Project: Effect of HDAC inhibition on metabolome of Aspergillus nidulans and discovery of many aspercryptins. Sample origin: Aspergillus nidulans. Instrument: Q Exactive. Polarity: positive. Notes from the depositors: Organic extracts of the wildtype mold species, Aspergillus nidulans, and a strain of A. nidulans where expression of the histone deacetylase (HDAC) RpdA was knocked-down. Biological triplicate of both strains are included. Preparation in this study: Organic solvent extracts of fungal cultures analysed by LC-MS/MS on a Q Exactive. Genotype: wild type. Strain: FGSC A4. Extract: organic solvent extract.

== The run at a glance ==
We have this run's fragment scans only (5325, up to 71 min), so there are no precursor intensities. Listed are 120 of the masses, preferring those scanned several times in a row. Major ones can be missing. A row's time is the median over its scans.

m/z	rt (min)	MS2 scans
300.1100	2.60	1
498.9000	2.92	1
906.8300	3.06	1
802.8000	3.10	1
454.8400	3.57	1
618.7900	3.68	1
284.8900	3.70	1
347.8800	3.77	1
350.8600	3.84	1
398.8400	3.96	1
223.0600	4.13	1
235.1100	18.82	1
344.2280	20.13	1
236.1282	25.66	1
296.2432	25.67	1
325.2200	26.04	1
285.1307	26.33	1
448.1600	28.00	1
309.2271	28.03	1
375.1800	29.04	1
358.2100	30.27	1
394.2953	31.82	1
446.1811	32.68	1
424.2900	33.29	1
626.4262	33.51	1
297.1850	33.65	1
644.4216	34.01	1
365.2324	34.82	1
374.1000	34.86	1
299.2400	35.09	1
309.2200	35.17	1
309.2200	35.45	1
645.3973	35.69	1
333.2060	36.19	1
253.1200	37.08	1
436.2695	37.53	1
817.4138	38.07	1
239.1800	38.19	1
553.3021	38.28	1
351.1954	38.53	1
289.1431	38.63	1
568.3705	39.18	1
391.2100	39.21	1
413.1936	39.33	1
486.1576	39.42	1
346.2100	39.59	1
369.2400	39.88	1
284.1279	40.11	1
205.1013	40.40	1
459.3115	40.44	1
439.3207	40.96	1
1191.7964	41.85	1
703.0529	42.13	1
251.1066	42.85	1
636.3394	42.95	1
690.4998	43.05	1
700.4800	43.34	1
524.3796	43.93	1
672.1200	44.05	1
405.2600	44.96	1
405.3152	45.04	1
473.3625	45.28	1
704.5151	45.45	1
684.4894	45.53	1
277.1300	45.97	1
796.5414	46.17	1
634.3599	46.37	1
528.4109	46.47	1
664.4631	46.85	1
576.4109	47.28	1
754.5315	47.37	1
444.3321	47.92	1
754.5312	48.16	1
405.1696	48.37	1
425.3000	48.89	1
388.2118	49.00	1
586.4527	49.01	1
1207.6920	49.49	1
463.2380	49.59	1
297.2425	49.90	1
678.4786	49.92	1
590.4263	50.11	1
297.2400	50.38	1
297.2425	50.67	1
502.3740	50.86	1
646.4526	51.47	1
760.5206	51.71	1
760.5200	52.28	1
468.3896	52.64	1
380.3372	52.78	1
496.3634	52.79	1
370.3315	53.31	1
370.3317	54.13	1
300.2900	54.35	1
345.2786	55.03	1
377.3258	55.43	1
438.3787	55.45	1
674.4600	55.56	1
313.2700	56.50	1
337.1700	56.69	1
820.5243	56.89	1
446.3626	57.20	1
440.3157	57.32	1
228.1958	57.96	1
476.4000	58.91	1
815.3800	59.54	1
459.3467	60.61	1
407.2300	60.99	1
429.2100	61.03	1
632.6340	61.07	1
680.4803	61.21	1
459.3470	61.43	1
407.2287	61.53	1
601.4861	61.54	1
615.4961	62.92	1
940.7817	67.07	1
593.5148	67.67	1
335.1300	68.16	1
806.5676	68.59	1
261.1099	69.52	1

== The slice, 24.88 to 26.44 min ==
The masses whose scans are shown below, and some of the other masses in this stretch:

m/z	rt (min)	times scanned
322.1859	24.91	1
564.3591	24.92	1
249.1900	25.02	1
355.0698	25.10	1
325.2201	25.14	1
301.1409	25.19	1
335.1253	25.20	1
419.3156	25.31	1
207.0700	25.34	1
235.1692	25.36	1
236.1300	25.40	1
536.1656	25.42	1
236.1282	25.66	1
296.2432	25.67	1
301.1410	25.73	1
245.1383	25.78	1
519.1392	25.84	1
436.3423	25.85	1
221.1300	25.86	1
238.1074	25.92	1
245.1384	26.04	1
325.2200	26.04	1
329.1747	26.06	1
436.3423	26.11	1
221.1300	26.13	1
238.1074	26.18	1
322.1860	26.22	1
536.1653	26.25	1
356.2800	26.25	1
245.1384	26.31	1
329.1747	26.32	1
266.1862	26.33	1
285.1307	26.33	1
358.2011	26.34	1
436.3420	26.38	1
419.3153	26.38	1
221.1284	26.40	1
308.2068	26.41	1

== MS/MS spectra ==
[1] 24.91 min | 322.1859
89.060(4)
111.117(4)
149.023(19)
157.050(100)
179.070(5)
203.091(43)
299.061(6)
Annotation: Likely formula C14H24O7 ([M+NH4]+, ion C14H28NO7+).
Fragment ions: 89.060 C4H9O2+; 111.117 C8H15+; 149.023 C8H5O3+; 157.050 C7H9O4+; 203.091 C9H15O5+
Possible structures for C14H24O7 [M+NH4]+ (probability): CCCCOC(=O)CC(O)(CC(=O)OCC)C(=O)OCC, p=8%; triethyl 2-ethoxypropane-1,2,3-tricarboxylate, CCOC(=O)CC(CC(=O)OCC)(OCC)C(=O)OCC, p=7%; diethyl 2-(diethoxymethyl)-3-formylbutanedioate, CCOC(=O)C(C=O)C(C(=O)OCC)C(OCC)OCC, p=5%; none of these, p=80%

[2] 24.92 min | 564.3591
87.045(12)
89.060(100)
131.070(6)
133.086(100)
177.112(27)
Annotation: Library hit: dodecaethylene glycol; C24H50O13; [M+NH4]+; OCCOCCOCCOCCOCCOCCOCCOCCOCCOCCOCCOCCO.
Fragment ions: 87.045 C4H7O2+; 89.060 C4H9O2+ from *CCOCCO; 131.070 C6H11O3+; 133.086 C6H13O3+ from *CCOCCOCCO; 177.112 C8H17O4+ from *CCOCCOCCOCCO

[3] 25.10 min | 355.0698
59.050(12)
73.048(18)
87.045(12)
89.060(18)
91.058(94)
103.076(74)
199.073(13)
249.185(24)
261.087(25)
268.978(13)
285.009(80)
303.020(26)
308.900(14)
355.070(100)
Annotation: Fragments with one fitting formula: 103.076 C5H11O2+, 89.060 C4H9O2+, 87.045 C4H7O2+, 59.050 C3H7O+. Often a marker: 89.060 (polyethylene glycol unit); isomers are possible. No formula scored well. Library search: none.

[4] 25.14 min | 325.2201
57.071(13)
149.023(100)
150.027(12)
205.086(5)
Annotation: Likely formula C18H26O4 ([M+NH4]+, ion C18H30NO4+). Class: Benzene and substituted derivatives. What was isolated is the M+1 isotope of that ion.

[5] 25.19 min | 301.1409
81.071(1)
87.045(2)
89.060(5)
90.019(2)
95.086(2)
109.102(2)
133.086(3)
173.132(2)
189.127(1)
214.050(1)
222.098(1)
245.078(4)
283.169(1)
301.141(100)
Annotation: Likely formula C16H22O4 ([M+Na]+, ion C16H22NaO4+).
Fragment ions: 81.071 C6H9+; 87.045 C4H7O2+; 95.086 C7H11+; 109.102 C8H13+; 173.132 C13H17+; 189.127 C13H17O+; 245.078 C12H14NaO4+ (C4H8 lost); 301.141 C16H22NaO4+ (precursor)

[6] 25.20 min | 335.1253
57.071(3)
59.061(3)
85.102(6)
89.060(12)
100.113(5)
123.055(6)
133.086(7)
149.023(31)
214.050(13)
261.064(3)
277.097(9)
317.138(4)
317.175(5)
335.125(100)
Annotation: Ion formula probably C19H20NaO4+.
Fragment ions: 57.071 C4H9+; 85.102 C6H13+; 149.023 C8H5O3+; 335.125 C19H20NaO4+ (precursor)

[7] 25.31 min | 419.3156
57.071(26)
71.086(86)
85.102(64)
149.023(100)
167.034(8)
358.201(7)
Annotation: Likely formula C26H42O4 ([M+H]+, ion C26H43O4+). Class: Benzene and substituted derivatives.
Fragment ions: 57.071 C4H9+; 71.086 C5H11+; 85.102 C6H13+; 149.023 C8H5O3+; 167.034 C8H7O4+

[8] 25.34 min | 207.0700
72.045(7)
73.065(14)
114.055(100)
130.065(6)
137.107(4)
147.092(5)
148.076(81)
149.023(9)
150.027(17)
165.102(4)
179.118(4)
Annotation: Fragments with one fitting formula: 130.065 C9H8N+, 73.065 C4H9O+. No formula scored well. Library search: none.

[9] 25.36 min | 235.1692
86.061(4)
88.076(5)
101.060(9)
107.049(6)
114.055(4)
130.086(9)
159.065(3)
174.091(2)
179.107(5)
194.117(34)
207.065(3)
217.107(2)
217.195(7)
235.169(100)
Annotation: Likely formula C15H22O2 ([M+H]+, ion C15H23O2+).

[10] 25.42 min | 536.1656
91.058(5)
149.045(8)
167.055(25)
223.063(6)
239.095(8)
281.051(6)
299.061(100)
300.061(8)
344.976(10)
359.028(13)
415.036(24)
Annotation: Reads as siloxane background ion.

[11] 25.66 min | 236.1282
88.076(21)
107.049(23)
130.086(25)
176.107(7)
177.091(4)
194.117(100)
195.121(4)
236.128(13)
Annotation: Likely formula C13H17NO3 ([M+H]+, ion C13H18NO3+).
Fragment ions: 88.076 C4H10NO+; 107.049 C7H7O+; 130.086 C6H12NO2+; 176.107 C11H14NO+ (C2H4O2 lost); 177.091 C11H13O2+ (C2H5NO lost); 194.117 C11H16NO2+ (C2H2O lost); 236.128 C13H18NO3+ (precursor)

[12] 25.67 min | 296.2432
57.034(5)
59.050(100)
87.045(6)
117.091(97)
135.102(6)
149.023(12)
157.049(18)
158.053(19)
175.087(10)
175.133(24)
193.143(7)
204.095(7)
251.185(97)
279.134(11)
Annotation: Ion formula probably C14H34NO5+.
Fragment ions: 57.034 C3H5O+; 59.050 C3H7O+; 87.045 C4H7O2+; 117.091 C6H13O2+; 135.102 C6H15O3+; 193.143 C9H21O4+; 251.185 C12H27O5+ (C2H7N lost)
Possible structures for C14H30O5 [M+NH4]+ (probability): CCOCC(C)OCC(C)OCC(C)OCC(C)O, p=27%; 2-[2-[2-(2-ethoxypropoxy)propoxy]propoxy]propan-1-ol, CCOC(C)COC(C)COC(C)COC(C)CO, p=8%; CCOCCCOCCCOCCCOCCCO (in silico), p=3%; none of these, p=62%

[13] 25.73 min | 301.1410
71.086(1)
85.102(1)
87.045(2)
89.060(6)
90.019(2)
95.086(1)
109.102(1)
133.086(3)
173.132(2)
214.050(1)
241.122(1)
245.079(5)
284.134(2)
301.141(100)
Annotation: Tentatively Dibutyl phthalate, CCCCOC(=O)c1ccccc1C(=O)OCCCC or a related isomer (C16H22O4, [M+Na]+).
Fragment ions: 71.086 C5H11+; 85.102 C6H13+; 87.045 C4H7O2+; 95.086 C7H11+; 109.102 C8H13+; 173.132 C13H17+; 241.122 C14H18NaO2+ (C2H4O2 lost); 245.079 C12H14NaO4+ (C4H8 lost); 301.141 C16H22NaO4+ (precursor)

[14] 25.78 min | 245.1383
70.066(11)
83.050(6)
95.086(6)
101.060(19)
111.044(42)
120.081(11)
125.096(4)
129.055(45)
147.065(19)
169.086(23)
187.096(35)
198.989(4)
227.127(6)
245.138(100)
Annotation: C12H21O5+ fits the precursor's mass; [M+H]+ of C12H20O5. Structure not assigned.
Fragment ions: 83.050 C5H7O+; 95.086 C7H11+; 101.060 C5H9O2+; 111.044 C6H7O2+; 125.096 C8H13O+; 129.055 C6H9O3+; 147.065 C6H11O4+ (C6H10O lost); 169.086 C9H13O3+ (C3H8O2 lost); 187.096 C9H15O4+ (C3H6O lost); 227.127 C12H19O4+ (H2O lost); 245.138 C12H21O5+ (precursor)

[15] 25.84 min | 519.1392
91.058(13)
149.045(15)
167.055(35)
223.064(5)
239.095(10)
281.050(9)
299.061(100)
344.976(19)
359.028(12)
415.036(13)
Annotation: Reads as siloxane background ion.

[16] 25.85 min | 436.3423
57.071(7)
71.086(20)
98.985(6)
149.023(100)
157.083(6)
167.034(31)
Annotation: Likely formula C26H42O4 ([M+NH4]+, ion C26H46NO4+). Class: Benzene and substituted derivatives.
Fragment ions: 57.071 C4H9+; 71.086 C5H11+; 149.023 C8H5O3+; 167.034 C8H7O4+
Possible structures for C26H42O4 [M+NH4]+ (probability): Dinonyl phthalate, CCCCCCCCCOC(=O)c1ccccc1C(=O)OCCCCCCCCC, p=11%; Octyl decyl phthalate, CCCCCCCCCCOC(=O)c1ccccc1C(=O)OCCCCCCCC, p=5%; 1-O-heptyl 2-O-undecyl benzene-1,2-dicarboxylate, CCCCCCCCCCCOC(=O)c1ccccc1C(=O)OCCCCCCC, p=4%; bis(2-ethylheptyl) benzene-1,2-dicarboxylate, CCCCCC(CC)COC(=O)c1ccccc1C(=O)OCC(CC)CCCCC, p=3%; none of these, p=77%

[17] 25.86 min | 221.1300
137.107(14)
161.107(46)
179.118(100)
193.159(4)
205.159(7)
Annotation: Fragments with one fitting formula: 161.107 C10H13N2+, 137.107 C8H13N2+. No formula scored well. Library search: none.

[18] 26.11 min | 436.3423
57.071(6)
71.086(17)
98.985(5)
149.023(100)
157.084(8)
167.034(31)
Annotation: Likely formula C26H42O4 ([M+NH4]+, ion C26H46NO4+). Class: Benzene and substituted derivatives.
Fragment ions: 57.071 C4H9+; 71.086 C5H11+; 149.023 C8H5O3+; 167.034 C8H7O4+
Possible structures for C26H42O4 [M+NH4]+ (probability): Dinonyl phthalate, CCCCCCCCCOC(=O)c1ccccc1C(=O)OCCCCCCCCC, p=11%; Octyl decyl phthalate, CCCCCCCCCCOC(=O)c1ccccc1C(=O)OCCCCCCCC, p=5%; 1-O-heptyl 2-O-undecyl benzene-1,2-dicarboxylate, CCCCCCCCCCCOC(=O)c1ccccc1C(=O)OCCCCCCC, p=4%; bis(2-ethylheptyl) benzene-1,2-dicarboxylate, CCCCCC(CC)COC(=O)c1ccccc1C(=O)OCC(CC)CCCCC, p=3%; none of these, p=77%

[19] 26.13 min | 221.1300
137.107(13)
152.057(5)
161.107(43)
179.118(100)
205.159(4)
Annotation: Fragments with one fitting formula: 161.107 C10H13N2+, 137.107 C8H13N2+. No formula scored well. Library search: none.

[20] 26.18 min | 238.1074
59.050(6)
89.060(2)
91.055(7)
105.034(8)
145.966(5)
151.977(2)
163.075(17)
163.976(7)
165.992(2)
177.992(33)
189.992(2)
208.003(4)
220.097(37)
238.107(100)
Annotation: Losses from the precursor: H2O to 220.097, C2H5NO2 to 163.075. Fragments with one fitting formula: 91.055 C7H7+, 89.060 C4H9O2+, 59.050 C3H7O+. Often a marker: 91.055 (benzyl or tropylium); isomers are possible. No formula scored well. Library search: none.

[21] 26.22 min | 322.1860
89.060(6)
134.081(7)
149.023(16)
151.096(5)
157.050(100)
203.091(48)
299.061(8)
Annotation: Likely formula C14H24O7 ([M+NH4]+, ion C14H28NO7+).
Fragment ions: 89.060 C4H9O2+; 149.023 C8H5O3+; 151.096 C6H15O4+; 157.050 C7H9O4+; 203.091 C9H15O5+
Possible structures for C14H24O7 [M+NH4]+ (probability): CCCCOC(=O)CC(O)(CC(=O)OCC)C(=O)OCC, p=8%; triethyl 2-ethoxypropane-1,2,3-tricarboxylate, CCOC(=O)CC(CC(=O)OCC)(OCC)C(=O)OCC, p=7%; diethyl 2-(diethoxymethyl)-3-formylbutanedioate, CCOC(=O)C(C=O)C(C(=O)OCC)C(OCC)OCC, p=5%; none of these, p=80%

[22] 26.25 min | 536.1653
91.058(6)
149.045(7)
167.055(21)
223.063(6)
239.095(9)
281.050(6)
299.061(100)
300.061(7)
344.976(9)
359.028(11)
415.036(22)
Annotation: Reads as siloxane background ion.

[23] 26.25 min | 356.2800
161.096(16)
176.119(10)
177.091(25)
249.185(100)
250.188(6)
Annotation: Likely formula C20H34O4 ([M+NH4]+, ion C20H38NO4+). Much of the strong signal is not assigned to this ion.

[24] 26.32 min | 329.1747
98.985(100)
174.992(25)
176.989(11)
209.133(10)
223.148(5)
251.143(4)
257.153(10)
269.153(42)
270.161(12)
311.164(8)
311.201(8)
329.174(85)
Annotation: Composition C20H25O4+; not identified further. This scan alone may not settle the call.

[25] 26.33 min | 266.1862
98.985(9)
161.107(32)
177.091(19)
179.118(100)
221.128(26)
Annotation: Ion formula probably C14H24N3O2+. The call may need more than this one scan.
Fragment ions: 161.107 C10H13N2+; 177.091 C11H13O2+ (C3H11N3 lost); 179.118 C10H15N2O+ (C4H9NO lost); 221.128 C12H17N2O2+ (C2H7N lost)

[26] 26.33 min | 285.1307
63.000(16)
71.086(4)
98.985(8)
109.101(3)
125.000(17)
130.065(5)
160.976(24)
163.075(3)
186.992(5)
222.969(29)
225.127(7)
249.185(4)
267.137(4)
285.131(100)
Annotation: Fragments with one fitting formula: 130.065 C9H8N+, 109.101 C8H13+, 71.086 C5H11+. Often a marker: 130.065 (indole methylene); isomers are possible. No formula scored well. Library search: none.

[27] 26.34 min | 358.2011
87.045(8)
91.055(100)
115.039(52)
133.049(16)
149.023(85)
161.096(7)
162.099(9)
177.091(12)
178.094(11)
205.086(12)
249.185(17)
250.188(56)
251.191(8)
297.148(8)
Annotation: Likely formula C21H24O4 ([M+NH4]+, ion C21H28NO4+).
Fragment ions: 87.045 C4H7O2+; 91.055 C7H7+; 115.039 C5H7O3+; 133.049 C5H9O4+; 149.023 C8H5O3+; 161.096 C11H13O+; 177.091 C11H13O2+; 205.086 C12H13O3+; 249.185 C16H25O2+; 297.148 C19H21O3+ (C2H7NO lost)

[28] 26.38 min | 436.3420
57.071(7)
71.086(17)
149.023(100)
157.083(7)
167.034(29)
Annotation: Likely formula C26H42O4 ([M+NH4]+, ion C26H46NO4+). Class: Benzene and substituted derivatives.
Fragment ions: 57.071 C4H9+; 71.086 C5H11+; 149.023 C8H5O3+; 167.034 C8H7O4+
Possible structures for C26H42O4 [M+NH4]+ (probability): Dinonyl phthalate, CCCCCCCCCOC(=O)c1ccccc1C(=O)OCCCCCCCCC, p=11%; Octyl decyl phthalate, CCCCCCCCCCOC(=O)c1ccccc1C(=O)OCCCCCCCC, p=5%; 1-O-heptyl 2-O-undecyl benzene-1,2-dicarboxylate, CCCCCCCCCCCOC(=O)c1ccccc1C(=O)OCCCCCCC, p=4%; bis(2-ethylheptyl) benzene-1,2-dicarboxylate, CCCCCC(CC)COC(=O)c1ccccc1C(=O)OCC(CC)CCCCC, p=3%; none of these, p=77%

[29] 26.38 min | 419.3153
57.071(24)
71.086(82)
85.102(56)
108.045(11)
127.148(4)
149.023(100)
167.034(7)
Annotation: Likely formula C26H42O4 ([M+H]+, ion C26H43O4+). Class: Benzene and substituted derivatives.
Fragment ions: 57.071 C4H9+; 71.086 C5H11+; 85.102 C6H13+; 127.148 C9H19+; 149.023 C8H5O3+; 167.034 C8H7O4+

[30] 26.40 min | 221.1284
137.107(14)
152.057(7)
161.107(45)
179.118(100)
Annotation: Likely formula C12H16N2O2 ([M+H]+, ion C12H17N2O2+). Class: Benzene and substituted derivatives.
Fragment ions: 137.107 C8H13N2+ (C4H4O2 lost); 161.107 C10H13N2+ (C2H4O2 lost); 179.118 C10H15N2O+ (C2H2O lost)

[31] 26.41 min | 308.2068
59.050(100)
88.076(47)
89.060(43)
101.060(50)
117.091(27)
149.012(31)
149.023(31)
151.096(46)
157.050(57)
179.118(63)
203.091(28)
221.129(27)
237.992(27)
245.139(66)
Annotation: Ion formula probably C14H30NO6+.
Fragment ions: 59.050 C3H7O+; 89.060 C4H9O2+; 101.060 C5H9O2+; 117.091 C6H13O2+; 151.096 C6H15O4+; 157.050 C7H9O4+; 245.139 C12H21O5+

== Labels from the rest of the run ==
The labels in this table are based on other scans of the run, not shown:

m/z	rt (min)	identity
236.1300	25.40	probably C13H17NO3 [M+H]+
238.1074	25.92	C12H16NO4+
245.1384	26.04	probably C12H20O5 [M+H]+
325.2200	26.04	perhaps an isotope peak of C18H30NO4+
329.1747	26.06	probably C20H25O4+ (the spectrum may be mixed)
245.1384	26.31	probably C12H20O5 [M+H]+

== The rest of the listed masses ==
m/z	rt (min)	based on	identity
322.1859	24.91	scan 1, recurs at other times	probably C14H24O7 [M+NH4]+ (perhaps background, or a peak's tail)
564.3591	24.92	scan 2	putatively dodecaethylene glycol, C24H50O13 [M+NH4]+, usually a lab contaminant
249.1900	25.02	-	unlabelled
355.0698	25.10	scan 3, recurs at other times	unlabelled (perhaps background, or a peak's tail)
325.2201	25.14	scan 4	perhaps an isotope peak of C18H30NO4+
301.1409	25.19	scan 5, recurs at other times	probably C16H22O4 [M+Na]+ (perhaps background, or a peak's tail)
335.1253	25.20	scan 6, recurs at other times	tentatively C19H20NaO4+ (perhaps background, or a peak's tail)
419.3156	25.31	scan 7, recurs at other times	probably C26H42O4 [M+H]+ (perhaps background, or a peak's tail)
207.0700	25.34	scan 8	unlabelled
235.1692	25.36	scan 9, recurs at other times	probably C15H22O2 [M+H]+ (perhaps background, or a peak's tail)
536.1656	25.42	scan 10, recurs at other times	probably a siloxane background ion (perhaps background, or a peak's tail)
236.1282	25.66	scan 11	probably C13H17NO3 [M+H]+
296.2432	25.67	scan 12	tentatively C14H34NO5+
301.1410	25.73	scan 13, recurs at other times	tentatively Dibutyl phthalate or an isomer, C16H22O4 [M+Na]+, usually a lab contaminant (perhaps background, or a peak's tail)
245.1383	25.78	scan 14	probably C12H20O5 [M+H]+
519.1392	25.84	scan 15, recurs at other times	probably a siloxane background ion (perhaps background, or a peak's tail)
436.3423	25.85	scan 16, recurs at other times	probably C26H42O4 [M+NH4]+ (perhaps background, or a peak's tail)
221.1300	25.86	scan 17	unlabelled
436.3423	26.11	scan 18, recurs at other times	probably C26H42O4 [M+NH4]+ (perhaps background, or a peak's tail)
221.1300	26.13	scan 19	unlabelled
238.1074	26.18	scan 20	unlabelled
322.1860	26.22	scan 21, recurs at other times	probably C14H24O7 [M+NH4]+ (perhaps background, or a peak's tail)
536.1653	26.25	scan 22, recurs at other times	probably a siloxane background ion (perhaps background, or a peak's tail)
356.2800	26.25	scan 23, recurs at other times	probably C20H34O4 [M+NH4]+ (the spectrum may be mixed) (perhaps background, or a peak's tail)
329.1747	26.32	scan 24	probably C20H25O4+
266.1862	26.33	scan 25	tentatively C14H24N3O2+
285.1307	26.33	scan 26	unlabelled
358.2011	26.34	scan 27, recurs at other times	probably C21H24O4 [M+NH4]+ (perhaps background, or a peak's tail)
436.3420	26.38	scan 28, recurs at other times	probably C26H42O4 [M+NH4]+ (perhaps background, or a peak's tail)
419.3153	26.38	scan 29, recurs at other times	probably C26H42O4 [M+H]+ (perhaps background, or a peak's tail)
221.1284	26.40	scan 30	probably C12H16N2O2 [M+H]+
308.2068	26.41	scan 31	tentatively C14H30NO6+